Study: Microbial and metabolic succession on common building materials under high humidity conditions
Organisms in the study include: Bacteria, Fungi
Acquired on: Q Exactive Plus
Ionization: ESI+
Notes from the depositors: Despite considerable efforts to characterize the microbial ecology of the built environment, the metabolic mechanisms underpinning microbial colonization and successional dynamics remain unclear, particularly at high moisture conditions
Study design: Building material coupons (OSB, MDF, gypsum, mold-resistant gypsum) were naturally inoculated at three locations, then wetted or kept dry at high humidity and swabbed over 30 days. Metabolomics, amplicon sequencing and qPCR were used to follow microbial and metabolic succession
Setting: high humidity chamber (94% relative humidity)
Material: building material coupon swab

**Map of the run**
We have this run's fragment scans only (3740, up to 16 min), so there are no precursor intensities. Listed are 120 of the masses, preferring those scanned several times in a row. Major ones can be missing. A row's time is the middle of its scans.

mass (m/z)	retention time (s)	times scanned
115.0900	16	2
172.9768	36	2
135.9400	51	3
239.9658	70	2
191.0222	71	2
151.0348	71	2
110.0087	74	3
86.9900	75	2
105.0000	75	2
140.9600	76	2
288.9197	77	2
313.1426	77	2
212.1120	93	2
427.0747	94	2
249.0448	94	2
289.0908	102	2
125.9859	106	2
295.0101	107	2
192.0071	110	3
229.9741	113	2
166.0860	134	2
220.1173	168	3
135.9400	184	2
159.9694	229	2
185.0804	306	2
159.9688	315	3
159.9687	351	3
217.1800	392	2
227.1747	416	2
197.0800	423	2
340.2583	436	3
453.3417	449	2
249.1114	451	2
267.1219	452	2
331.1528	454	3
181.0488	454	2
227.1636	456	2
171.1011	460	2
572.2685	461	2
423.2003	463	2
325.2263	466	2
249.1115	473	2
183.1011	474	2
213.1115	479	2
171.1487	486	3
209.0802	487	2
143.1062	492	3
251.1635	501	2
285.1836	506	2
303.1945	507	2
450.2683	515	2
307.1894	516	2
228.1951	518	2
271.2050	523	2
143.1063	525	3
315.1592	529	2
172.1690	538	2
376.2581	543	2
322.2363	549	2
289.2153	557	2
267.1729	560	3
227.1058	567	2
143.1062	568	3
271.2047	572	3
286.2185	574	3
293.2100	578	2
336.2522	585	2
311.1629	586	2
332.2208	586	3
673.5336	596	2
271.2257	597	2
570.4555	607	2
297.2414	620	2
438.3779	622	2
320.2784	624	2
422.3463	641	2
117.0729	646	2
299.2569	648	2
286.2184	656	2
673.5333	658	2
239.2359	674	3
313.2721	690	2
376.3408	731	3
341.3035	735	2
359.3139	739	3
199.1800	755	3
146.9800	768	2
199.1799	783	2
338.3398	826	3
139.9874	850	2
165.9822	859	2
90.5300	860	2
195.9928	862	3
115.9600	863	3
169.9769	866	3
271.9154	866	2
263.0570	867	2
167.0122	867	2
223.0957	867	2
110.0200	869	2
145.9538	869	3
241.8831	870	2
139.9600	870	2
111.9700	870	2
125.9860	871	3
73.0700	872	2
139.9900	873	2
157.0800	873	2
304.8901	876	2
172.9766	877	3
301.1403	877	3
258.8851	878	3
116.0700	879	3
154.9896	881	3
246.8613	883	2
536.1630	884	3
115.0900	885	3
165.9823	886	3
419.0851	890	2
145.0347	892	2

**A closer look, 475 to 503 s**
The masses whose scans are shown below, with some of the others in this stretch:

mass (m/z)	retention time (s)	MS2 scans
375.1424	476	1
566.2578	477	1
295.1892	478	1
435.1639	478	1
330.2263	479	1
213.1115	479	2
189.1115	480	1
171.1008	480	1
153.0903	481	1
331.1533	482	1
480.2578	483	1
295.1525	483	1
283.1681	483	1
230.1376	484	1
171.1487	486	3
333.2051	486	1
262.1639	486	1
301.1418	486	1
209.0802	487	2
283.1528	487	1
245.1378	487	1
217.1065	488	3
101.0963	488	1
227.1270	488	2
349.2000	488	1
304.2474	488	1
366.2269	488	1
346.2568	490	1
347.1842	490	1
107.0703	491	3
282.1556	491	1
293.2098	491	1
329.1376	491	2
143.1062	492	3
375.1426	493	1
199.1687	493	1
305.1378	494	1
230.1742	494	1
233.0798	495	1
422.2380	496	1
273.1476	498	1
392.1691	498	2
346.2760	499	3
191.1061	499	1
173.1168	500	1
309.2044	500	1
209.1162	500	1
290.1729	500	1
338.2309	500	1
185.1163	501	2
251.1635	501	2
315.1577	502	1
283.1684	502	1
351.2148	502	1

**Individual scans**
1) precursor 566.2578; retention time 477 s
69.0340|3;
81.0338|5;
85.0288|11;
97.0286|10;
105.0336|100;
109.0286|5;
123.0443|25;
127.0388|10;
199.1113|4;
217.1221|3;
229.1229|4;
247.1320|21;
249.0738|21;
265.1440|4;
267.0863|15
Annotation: Ion C28H40NO11+, likely [M+NH4]+ of C28H36O11; structure open. (p = 0.99).
Peak assignments:
- 267.0863 C13H15O6+
- 265.1440 C15H21O4+
- 247.1320 C15H19O3+
- 229.1229 C15H17O2+
- 127.0388 C6H7O3+
- 123.0443 C7H7O2+
- 109.0286 C6H5O2+
- 105.0336 C7H5O+
- 97.0286 C5H5O2+
- 85.0288 C4H5O2+
- 81.0338 C5H5O+

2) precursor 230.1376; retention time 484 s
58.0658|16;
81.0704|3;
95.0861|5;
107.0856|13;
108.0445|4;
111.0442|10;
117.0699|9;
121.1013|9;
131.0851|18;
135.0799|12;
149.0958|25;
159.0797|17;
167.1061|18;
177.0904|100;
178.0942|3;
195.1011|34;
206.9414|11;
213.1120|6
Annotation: The ion is C11H20NO4+. (p = 1.00).
Peak assignments:
- 213.1120 C11H17O4+ (NH3 lost)
- 195.1011 C11H15O3+ (H2O + NH3 lost)
- 177.0904 C11H13O2+ (2 H2O + NH3 lost)
- 167.1061 C10H15O2+ (CH5NO2 lost)
- 159.0797 C11H11O+
- 149.0958 C10H13O+
- 135.0799 C9H11O+
- 131.0851 C10H11+
- 121.1013 C9H13+
- 117.0699 C9H9+
- 111.0442 C6H7O2+
- 107.0856 C8H11+
- 95.0861 C7H11+

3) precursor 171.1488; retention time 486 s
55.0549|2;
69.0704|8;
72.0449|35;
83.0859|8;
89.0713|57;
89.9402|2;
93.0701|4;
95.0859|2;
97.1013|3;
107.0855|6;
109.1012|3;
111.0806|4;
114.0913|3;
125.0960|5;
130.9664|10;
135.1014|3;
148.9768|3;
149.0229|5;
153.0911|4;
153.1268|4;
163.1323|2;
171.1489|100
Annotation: [M+H]+ of C9H18N2O; best candidate, uncertain: 3-Cyclohexyl-1,1-dimethylurea, CN(C)C(=O)NC1CCCCC1. (p = 0.54).
Structure candidates for C9H18N2O [M+H]+, most likely first:
- 0.54 3-Cyclohexyl-1,1-dimethylurea, CN(C)C(=O)NC1CCCCC1
- 0.46 something else
Peak assignments:
- 171.1489 C9H19N2O+ (precursor)
- 125.0960 C8H13O+ (CH6N2 lost)
- 114.0913 C6H12NO+ (C3H7N lost)
- 111.0806 C7H11O+ (C2H8N2 lost)
- 109.1012 C8H13+ (CH6N2O lost)
- 107.0855 C8H11+
- 97.1013 C7H13+ (C2H6N2O lost)
- 93.0701 C7H9+
- 89.0713 C3H9N2O+ (C6H10 lost)
- 83.0859 C6H11+ (C3H8N2O lost)
- 72.0449 C3H6NO+ (C6H13N lost)
- 69.0704 C5H9+

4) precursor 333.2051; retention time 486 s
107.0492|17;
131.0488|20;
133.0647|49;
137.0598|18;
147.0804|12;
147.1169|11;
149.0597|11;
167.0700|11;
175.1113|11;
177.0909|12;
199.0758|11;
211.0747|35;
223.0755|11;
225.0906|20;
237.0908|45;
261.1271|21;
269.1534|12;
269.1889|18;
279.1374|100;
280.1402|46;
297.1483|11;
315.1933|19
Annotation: Ion C20H29O4+, likely [M+H]+ of C20H28O4; structure open. Some main peaks are unassigned, so the spectrum may be mixed.

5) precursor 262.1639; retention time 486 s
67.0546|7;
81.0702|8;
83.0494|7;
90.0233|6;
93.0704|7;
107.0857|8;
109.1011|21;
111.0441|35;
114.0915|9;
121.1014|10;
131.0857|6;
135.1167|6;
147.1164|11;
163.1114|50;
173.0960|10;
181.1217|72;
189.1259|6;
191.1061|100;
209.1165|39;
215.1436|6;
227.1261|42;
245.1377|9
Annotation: The ion is C12H24NO5+. (p = 1.00).
Peak assignments:
- 245.1377 C12H21O5+ (NH3 lost)
- 209.1165 C12H17O3+ (2 H2O + NH3 lost)
- 191.1061 C12H15O2+
- 181.1217 C11H17O2+
- 173.0960 C12H13O+
- 163.1114 C11H15O+
- 147.1164 C11H15+
- 135.1167 C10H15+
- 131.0857 C10H11+
- 121.1014 C9H13+
- 111.0441 C6H7O2+
- 109.1011 C8H13+
- 107.0857 C8H11+
- 93.0704 C7H9+
- 83.0494 C5H7O+
- 81.0702 C6H9+
- 67.0546 C5H7+

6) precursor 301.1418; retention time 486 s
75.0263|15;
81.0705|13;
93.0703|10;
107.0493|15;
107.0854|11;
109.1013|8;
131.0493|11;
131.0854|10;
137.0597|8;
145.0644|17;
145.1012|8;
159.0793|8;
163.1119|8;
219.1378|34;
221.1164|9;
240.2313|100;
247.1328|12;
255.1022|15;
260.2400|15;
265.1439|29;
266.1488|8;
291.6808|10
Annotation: Tentative composition C18H21O4+. This scan alone may not settle the call.

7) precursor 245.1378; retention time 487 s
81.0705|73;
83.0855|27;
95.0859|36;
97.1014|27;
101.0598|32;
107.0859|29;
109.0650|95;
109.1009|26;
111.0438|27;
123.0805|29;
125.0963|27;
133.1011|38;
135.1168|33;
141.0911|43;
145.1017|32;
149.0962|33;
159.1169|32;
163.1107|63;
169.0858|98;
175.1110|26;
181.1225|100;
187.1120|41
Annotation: Tentative composition C12H21O5+. (p = 0.79).
Peak assignments:
- 181.1225 C11H17O2+ (CH2O2 + H2O lost)
- 169.0858 C9H13O3+ (C3H8O2 lost)
- 163.1107 C11H15O+
- 149.0962 C10H13O+
- 145.1017 C11H13+
- 141.0911 C8H13O2+
- 135.1168 C10H15+
- 133.1011 C10H13+
- 125.0963 C8H13O+
- 123.0805 C8H11O+
- 111.0438 C6H7O2+
- 109.1009 C8H13+
- 109.0650 C7H9O+
- 107.0859 C8H11+
- 101.0598 C5H9O2+
- 97.1014 C7H13+
- 95.0859 C7H11+
- 83.0855 C6H11+
- 81.0705 C6H9+

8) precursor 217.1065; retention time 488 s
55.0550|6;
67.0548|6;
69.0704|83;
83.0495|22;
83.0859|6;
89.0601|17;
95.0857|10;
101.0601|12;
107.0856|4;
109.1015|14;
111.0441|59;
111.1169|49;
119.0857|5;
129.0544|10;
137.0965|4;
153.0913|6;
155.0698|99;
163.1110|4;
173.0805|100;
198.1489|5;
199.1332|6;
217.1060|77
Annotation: Ion C10H17O5+, likely [M+H]+ of C10H16O5; structure open. (p = 0.86).
Peak assignments:
- 217.1060 C10H17O5+ (precursor)
- 173.0805 C8H13O4+ (C2H4O lost)
- 155.0698 C8H11O3+ (C2H6O2 lost)
- 153.0913 C9H13O2+ (CH2O2 + H2O lost)
- 137.0965 C9H13O+ (CH4O4 lost)
- 129.0544 C6H9O3+ (C4H8O2 lost)
- 119.0857 C9H11+
- 111.1169 C8H15+
- 111.0441 C6H7O2+
- 109.1015 C8H13+
- 107.0856 C8H11+
- 101.0601 C5H9O2+
- 95.0857 C7H11+
- 89.0601 C4H9O2+
- 83.0859 C6H11+
- 83.0495 C5H7O+
- 69.0704 C5H9+
- 67.0548 C5H7+
- 55.0550 C4H7+

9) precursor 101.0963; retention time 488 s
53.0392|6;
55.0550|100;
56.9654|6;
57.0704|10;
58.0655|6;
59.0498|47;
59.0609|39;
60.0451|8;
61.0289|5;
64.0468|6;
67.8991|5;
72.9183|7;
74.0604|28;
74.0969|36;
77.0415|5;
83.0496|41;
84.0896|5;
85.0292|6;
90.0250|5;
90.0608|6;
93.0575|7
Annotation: Ion C6H13O+, likely [M+H]+ of C6H12O; structure open. (p = 0.73).
Structure candidates for C6H12O [M+H]+, most likely first:
- 0.46 Methyl isobutyl ketone, CC(=O)CC(C)C
- 0.54 something else
Peak assignments:
- 59.0498 C3H7O+ (C3H6 lost)
- 57.0704 C4H9+ (C2H4O lost)
- 55.0550 C4H7+ (C2H6O lost)
- 53.0392 C4H5+

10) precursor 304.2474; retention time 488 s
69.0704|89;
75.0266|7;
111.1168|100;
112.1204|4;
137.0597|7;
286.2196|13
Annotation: Likely 2,2,4-Trimethyl-1,3-pentadienol diisobutyrate, CC(C)C(=O)OCC(C)(C)C(OC(=O)C(C)C)C(C)C (C16H30O4, [M+NH4]+). (p = 0.86). Class: Carboxylic acids and derivatives.
Structure candidates for C16H30O4 [M+NH4]+, most likely first:
- 0.86 2,2,4-Trimethyl-1,3-pentadienol diisobutyrate, CC(C)C(=O)OCC(C)(C)C(OC(=O)C(C)C)C(C)C
- 0.14 something else
Peak assignments:
- 137.0597 C8H9O2+
- 111.1168 C8H15+
- 69.0704 C5H9+

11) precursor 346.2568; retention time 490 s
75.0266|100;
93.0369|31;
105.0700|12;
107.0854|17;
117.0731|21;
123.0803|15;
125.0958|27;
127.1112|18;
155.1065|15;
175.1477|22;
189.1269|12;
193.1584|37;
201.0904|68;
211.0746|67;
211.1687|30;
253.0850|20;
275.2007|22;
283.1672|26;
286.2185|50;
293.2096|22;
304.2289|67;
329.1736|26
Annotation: Tentative composition C18H36NO5+. This spectrum alone may not be enough to confirm it. Some main peaks are unassigned, so the spectrum may be mixed.

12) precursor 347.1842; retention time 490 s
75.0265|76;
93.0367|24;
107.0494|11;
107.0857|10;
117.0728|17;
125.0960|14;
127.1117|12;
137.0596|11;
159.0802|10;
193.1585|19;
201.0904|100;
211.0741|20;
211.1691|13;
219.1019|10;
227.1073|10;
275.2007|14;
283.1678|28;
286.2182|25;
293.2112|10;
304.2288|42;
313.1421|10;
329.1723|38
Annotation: Ion C20H27O5+, likely [M+H]+ of C20H26O5; structure open. (p = 0.85).
Peak assignments:
- 313.1421 C19H21O4+
- 283.1678 C19H23O2+ (CH2O2 + H2O lost)
- 275.2007 C18H27O2+ (C2O3 lost)
- 227.1073 C15H15O2+
- 219.1019 C13H15O3+
- 211.1691 C13H23O2+
- 201.0904 C13H13O2+
- 193.1585 C13H21O+
- 159.0802 C11H11O+
- 137.0596 C8H9O2+
- 127.1117 C8H15O+
- 125.0960 C8H13O+
- 107.0857 C8H11+
- 107.0494 C7H7O+

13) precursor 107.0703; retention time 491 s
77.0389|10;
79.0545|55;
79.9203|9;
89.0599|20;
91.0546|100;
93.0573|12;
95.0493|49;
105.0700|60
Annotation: The ion is C4H11O3+. This scan alone may not settle the call.

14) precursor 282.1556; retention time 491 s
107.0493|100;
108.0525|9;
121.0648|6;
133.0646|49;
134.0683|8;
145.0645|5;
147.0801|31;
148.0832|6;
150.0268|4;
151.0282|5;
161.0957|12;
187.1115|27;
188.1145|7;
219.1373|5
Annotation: No confident formula. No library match.

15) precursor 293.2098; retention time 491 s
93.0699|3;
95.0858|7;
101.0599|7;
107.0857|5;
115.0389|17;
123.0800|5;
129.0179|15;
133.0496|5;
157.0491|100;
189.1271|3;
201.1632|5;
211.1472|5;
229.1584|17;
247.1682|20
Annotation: Tentative composition C18H29O3+. Another ion of the same compound would help confirm this. Some main peaks are unassigned, so the spectrum may be mixed.

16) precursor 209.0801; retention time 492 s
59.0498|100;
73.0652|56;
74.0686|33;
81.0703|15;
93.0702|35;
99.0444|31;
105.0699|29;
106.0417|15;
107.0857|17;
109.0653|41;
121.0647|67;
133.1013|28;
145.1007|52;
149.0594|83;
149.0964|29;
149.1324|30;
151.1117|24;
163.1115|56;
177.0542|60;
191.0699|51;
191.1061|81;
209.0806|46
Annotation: Ion C11H13O4+, likely [M+H]+ of C11H12O4; structure open. (p = 0.77).
Peak assignments:
- 209.0806 C11H13O4+ (precursor)
- 191.0699 C11H11O3+ (H2O lost)
- 177.0542 C10H9O3+ (CH4O lost)
- 149.0594 C9H9O2+ (C2H4O2 lost)
- 121.0647 C8H9O+ (C3H4O3 lost)
- 109.0653 C7H9O+
- 107.0857 C8H11+
- 106.0417 C7H6O+•
- 105.0699 C8H9+
- 99.0444 C5H7O2+
- 93.0702 C7H9+
- 81.0703 C6H9+
- 73.0652 C4H9O+
- 59.0498 C3H7O+

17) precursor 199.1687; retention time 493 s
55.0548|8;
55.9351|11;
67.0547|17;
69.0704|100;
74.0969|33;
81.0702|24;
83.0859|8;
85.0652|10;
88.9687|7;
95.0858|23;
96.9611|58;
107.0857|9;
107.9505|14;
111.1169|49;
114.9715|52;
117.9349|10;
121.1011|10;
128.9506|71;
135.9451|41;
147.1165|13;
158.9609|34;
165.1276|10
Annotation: Ion C12H23O2+, likely [M+H]+ of C12H22O2; structure open. Some main peaks are unassigned, so the spectrum may be mixed.

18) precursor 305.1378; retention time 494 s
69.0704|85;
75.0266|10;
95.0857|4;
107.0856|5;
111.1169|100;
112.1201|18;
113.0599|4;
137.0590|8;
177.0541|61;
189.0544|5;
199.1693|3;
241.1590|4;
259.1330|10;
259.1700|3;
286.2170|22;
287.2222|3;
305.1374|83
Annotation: Ion C17H21O5+, likely [M+H]+ of C17H20O5; structure open. (p = 0.93).
Structure candidates for C17H20O5 [M+H]+, most likely first:
- 0.13 CC1(C(=O)O)CCCC2(C)c3ccc(O)c(O)c3C(=O)CC12 (in silico)
- 0.87 something else
Peak assignments:
- 305.1374 C17H21O5+ (precursor)
- 259.1330 C16H19O3+ (CH2O2 lost)
- 189.0544 C11H9O3+
- 177.0541 C10H9O3+
- 137.0590 C8H9O2+
- 111.1169 C8H15+
- 107.0856 C8H11+
- 69.0704 C5H9+

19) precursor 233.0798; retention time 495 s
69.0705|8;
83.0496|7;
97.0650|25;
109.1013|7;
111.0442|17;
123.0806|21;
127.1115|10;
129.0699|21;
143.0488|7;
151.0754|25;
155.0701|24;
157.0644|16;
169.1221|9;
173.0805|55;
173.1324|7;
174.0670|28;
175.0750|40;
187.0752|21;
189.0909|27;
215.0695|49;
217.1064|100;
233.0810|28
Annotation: The ion is C13H13O4+. (p = 0.99).
Peak assignments:
- 233.0810 C13H13O4+ (precursor)
- 215.0695 C13H11O3+ (H2O lost)
- 189.0909 C12H13O2+ (CO2 lost)
- 187.0752 C12H11O2+ (CH2O2 lost)
- 175.0750 C11H11O2+ (C2H2O2 lost)
- 174.0670 C11H10O2+•
- 157.0644 C11H9O+ (C2H4O3 lost)
- 151.0754 C9H11O2+ (C4H2O2 lost)
- 143.0488 C10H7O+ (C3H6O3 lost)
- 129.0699 C10H9+
- 111.0442 C6H7O2+
- 97.0650 C6H9O+
- 83.0496 C5H7O+
- 69.0705 C5H9+

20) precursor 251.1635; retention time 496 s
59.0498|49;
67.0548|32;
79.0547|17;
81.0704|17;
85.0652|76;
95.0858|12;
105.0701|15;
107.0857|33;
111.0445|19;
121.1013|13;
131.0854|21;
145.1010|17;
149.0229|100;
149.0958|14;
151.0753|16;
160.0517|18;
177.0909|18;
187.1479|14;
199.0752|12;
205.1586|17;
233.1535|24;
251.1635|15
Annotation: Ion C15H23O3+, likely [M+H]+ of C15H22O3; structure open. (p = 0.96).
Peak assignments:
- 251.1635 C15H23O3+ (precursor)
- 233.1535 C15H21O2+ (H2O lost)
- 205.1586 C14H21O+ (CH2O2 lost)
- 187.1479 C14H19+ (CH2O2 + H2O lost)
- 177.0909 C11H13O2+ (C4H10O lost)
- 151.0753 C9H11O2+
- 149.0958 C10H13O+
- 145.1010 C11H13+
- 131.0854 C10H11+
- 121.1013 C9H13+
- 111.0445 C6H7O2+
- 107.0857 C8H11+
- 105.0701 C8H9+
- 95.0858 C7H11+
- 85.0652 C5H9O+
- 81.0704 C6H9+
- 79.0547 C6H7+
- 67.0548 C5H7+
- 59.0498 C3H7O+

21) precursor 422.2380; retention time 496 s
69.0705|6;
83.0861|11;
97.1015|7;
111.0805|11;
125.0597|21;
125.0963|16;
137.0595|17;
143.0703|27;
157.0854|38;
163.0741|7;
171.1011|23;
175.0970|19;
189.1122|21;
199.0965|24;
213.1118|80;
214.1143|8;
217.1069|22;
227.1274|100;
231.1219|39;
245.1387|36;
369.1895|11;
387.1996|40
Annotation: Tentative composition C19H36NO9+.
Peak assignments:
- 387.1996 C19H31O8+ (H2O + NH3 lost)
- 369.1895 C19H29O7+ (2 H2O + NH3 lost)
- 245.1387 C12H21O5+
- 231.1219 C11H19O5+
- 227.1274 C12H19O4+
- 217.1069 C10H17O5+
- 213.1118 C11H17O4+
- 199.0965 C10H15O4+
- 189.1122 C9H17O4+
- 175.0970 C8H15O4+
- 171.1011 C9H15O3+
- 157.0854 C8H13O3+
- 143.0703 C7H11O3+
- 137.0595 C8H9O2+
- 125.0963 C8H13O+
- 125.0597 C7H9O2+
- 111.0805 C7H11O+
- 97.1015 C7H13+
- 83.0861 C6H11+
- 69.0705 C5H9+

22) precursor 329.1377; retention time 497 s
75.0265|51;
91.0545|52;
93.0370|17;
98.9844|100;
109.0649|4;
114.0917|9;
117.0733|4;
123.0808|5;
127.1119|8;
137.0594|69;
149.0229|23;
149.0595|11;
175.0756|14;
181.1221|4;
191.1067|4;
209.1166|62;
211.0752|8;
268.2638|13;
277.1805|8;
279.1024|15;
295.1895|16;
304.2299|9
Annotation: Ion C19H21O5+, likely [M+H]+ of C19H20O5; structure open. (p = 0.75).
Peak assignments:
- 279.1024 C18H15O3+
- 211.0752 C14H11O2+
- 209.1166 C12H17O3+
- 191.1067 C12H15O2+
- 181.1221 C11H17O2+
- 175.0756 C11H11O2+
- 149.0595 C9H9O2+
- 149.0229 C8H5O3+
- 137.0594 C8H9O2+
- 127.1119 C8H15O+
- 123.0808 C8H11O+
- 109.0649 C7H9O+
- 91.0545 C7H7+

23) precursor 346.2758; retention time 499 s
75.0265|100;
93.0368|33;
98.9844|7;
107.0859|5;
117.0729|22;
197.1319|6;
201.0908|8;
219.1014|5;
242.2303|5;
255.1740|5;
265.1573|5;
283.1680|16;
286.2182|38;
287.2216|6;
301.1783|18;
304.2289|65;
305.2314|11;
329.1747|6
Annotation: Tentative composition C19H40NO2S+. This scan alone may not settle the call. (p = 0.61).
Peak assignments:
- 304.2289 C16H34NO2S+ (C3H6 lost)
- 286.2182 C16H32NOS+ (C3H8O lost)
- 117.0729 C6H13S+
- 107.0859 C8H11+
- 93.0368 C3H9OS+
- 75.0265 C3H7S+

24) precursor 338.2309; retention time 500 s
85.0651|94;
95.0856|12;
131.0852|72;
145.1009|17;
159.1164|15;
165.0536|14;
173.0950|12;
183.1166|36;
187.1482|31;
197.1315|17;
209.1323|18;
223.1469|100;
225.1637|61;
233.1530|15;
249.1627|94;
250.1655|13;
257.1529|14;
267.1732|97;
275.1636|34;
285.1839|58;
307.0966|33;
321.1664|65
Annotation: Ion C19H32NO4+, likely [M+NH4]+ of C19H28O4; structure open. (p = 0.92).
Structure candidates for C19H28O4 [M+NH4]+, most likely first:
- 0.08 Monacolin J, CC1C=C2C=CC(C)C(CCC3CC(O)CC(=O)O3)C2C(O)C1
- 0.07 CC12CCC(O)CC1=CC(O)C1C2CCC2(C)C(=O)CC(O)C12
- 0.06 CC12CC(O)C3C(C(O)C=C4CC(O)CCC43C)C1CCC2=O
- 0.79 something else
Peak assignments:
- 285.1839 C19H25O2+ (2 H2O + NH3 lost)
- 275.1636 C17H23O3+
- 267.1732 C19H23O+
- 257.1529 C17H21O2+
- 249.1627 C19H21+
- 233.1530 C15H21O2+
- 225.1637 C17H21+
- 223.1469 C17H19+
- 209.1323 C16H17+
- 187.1482 C14H19+
- 183.1166 C14H15+
- 173.0950 C12H13O+
- 165.0536 C9H9O3+
- 159.1164 C12H15+
- 145.1009 C11H13+
- 131.0852 C10H11+
- 95.0856 C7H11+
- 85.0651 C5H9O+

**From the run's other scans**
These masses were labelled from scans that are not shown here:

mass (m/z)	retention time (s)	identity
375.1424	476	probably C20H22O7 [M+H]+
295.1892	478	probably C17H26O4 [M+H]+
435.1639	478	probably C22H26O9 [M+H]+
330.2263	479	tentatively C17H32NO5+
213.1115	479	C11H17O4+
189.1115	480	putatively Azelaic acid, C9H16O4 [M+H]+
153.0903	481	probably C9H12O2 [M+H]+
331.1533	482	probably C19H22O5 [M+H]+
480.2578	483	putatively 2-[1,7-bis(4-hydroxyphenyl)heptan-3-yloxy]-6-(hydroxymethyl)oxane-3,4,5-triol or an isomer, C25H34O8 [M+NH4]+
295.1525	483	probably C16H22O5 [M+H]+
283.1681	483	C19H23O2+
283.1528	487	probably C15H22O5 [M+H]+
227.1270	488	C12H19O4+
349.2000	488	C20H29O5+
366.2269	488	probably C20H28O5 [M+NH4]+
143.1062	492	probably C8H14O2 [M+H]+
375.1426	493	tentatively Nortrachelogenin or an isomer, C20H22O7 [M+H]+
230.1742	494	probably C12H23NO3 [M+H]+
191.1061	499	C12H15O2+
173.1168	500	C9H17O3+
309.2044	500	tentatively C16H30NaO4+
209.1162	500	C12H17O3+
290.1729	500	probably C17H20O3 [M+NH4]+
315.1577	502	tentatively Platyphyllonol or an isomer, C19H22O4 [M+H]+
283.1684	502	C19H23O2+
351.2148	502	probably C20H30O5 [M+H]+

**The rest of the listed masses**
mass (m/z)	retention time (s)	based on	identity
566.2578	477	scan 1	probably C28H36O11 [M+NH4]+
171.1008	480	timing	probably [M+H-H2O]+ of the molecule that gives 189.1115 (putatively Azelaic acid)
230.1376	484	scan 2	C11H20NO4+
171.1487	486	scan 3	tentatively 3-Cyclohexyl-1,1-dimethylurea, C9H18N2O [M+H]+
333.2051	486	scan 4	probably C20H28O4 [M+H]+ (the spectrum may be mixed)
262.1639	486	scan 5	C12H24NO5+
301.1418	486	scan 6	tentatively C18H21O4+
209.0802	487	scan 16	probably C11H12O4 [M+H]+
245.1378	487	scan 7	tentatively C12H21O5+
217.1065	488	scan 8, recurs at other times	probably C10H16O5 [M+H]+ (perhaps background, or a peak's tail)
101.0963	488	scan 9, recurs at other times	probably C6H12O [M+H]+ (perhaps background, or a peak's tail)
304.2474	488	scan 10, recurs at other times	likely 2,2,4-Trimethyl-1,3-pentadienol diisobutyrate, C16H30O4 [M+NH4]+, usually a lab contaminant (perhaps background, or a peak's tail)
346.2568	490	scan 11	tentatively C18H36NO5+ (the spectrum may be mixed)
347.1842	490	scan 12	probably C20H26O5 [M+H]+
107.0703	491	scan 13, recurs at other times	probably C4H11O3+ (perhaps background, or a peak's tail)
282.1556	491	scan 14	not assigned
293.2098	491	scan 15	tentatively C18H29O3+ (the spectrum may be mixed)
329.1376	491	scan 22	probably C19H20O5 [M+H]+
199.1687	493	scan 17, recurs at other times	probably C12H22O2 [M+H]+ (the spectrum may be mixed) (perhaps background, or a peak's tail)
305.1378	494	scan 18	probably C17H20O5 [M+H]+
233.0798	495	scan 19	C13H13O4+
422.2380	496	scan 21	tentatively C19H36NO9+
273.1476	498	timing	probably [M+H]+ of the molecule that gives 290.1729 (C17H20O3)
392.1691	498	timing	probably [M+NH4]+ of the molecule that gives 375.1426 (tentatively Nortrachelogenin or an isomer)
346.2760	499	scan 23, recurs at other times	tentatively C19H40NO2S+ (perhaps background, or a peak's tail)
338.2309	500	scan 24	probably C19H28O4 [M+NH4]+
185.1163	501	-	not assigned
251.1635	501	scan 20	probably C15H22O3 [M+H]+

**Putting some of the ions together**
- At 480 s, 2 masses probably come from one molecule, putatively Azelaic acid (C9H16O4): 189.1115 [M+H]+ and 171.1008 [M+H-H2O]+.
- At 493 s, 2 masses probably come from one molecule, tentatively Nortrachelogenin or an isomer (C20H22O7): 375.1426 [M+H]+ and 392.1691 [M+NH4]+.
- At 500 s, 2 masses probably come from one molecule, C17H20O3: 290.1729 [M+NH4]+ and 273.1476 [M+H]+.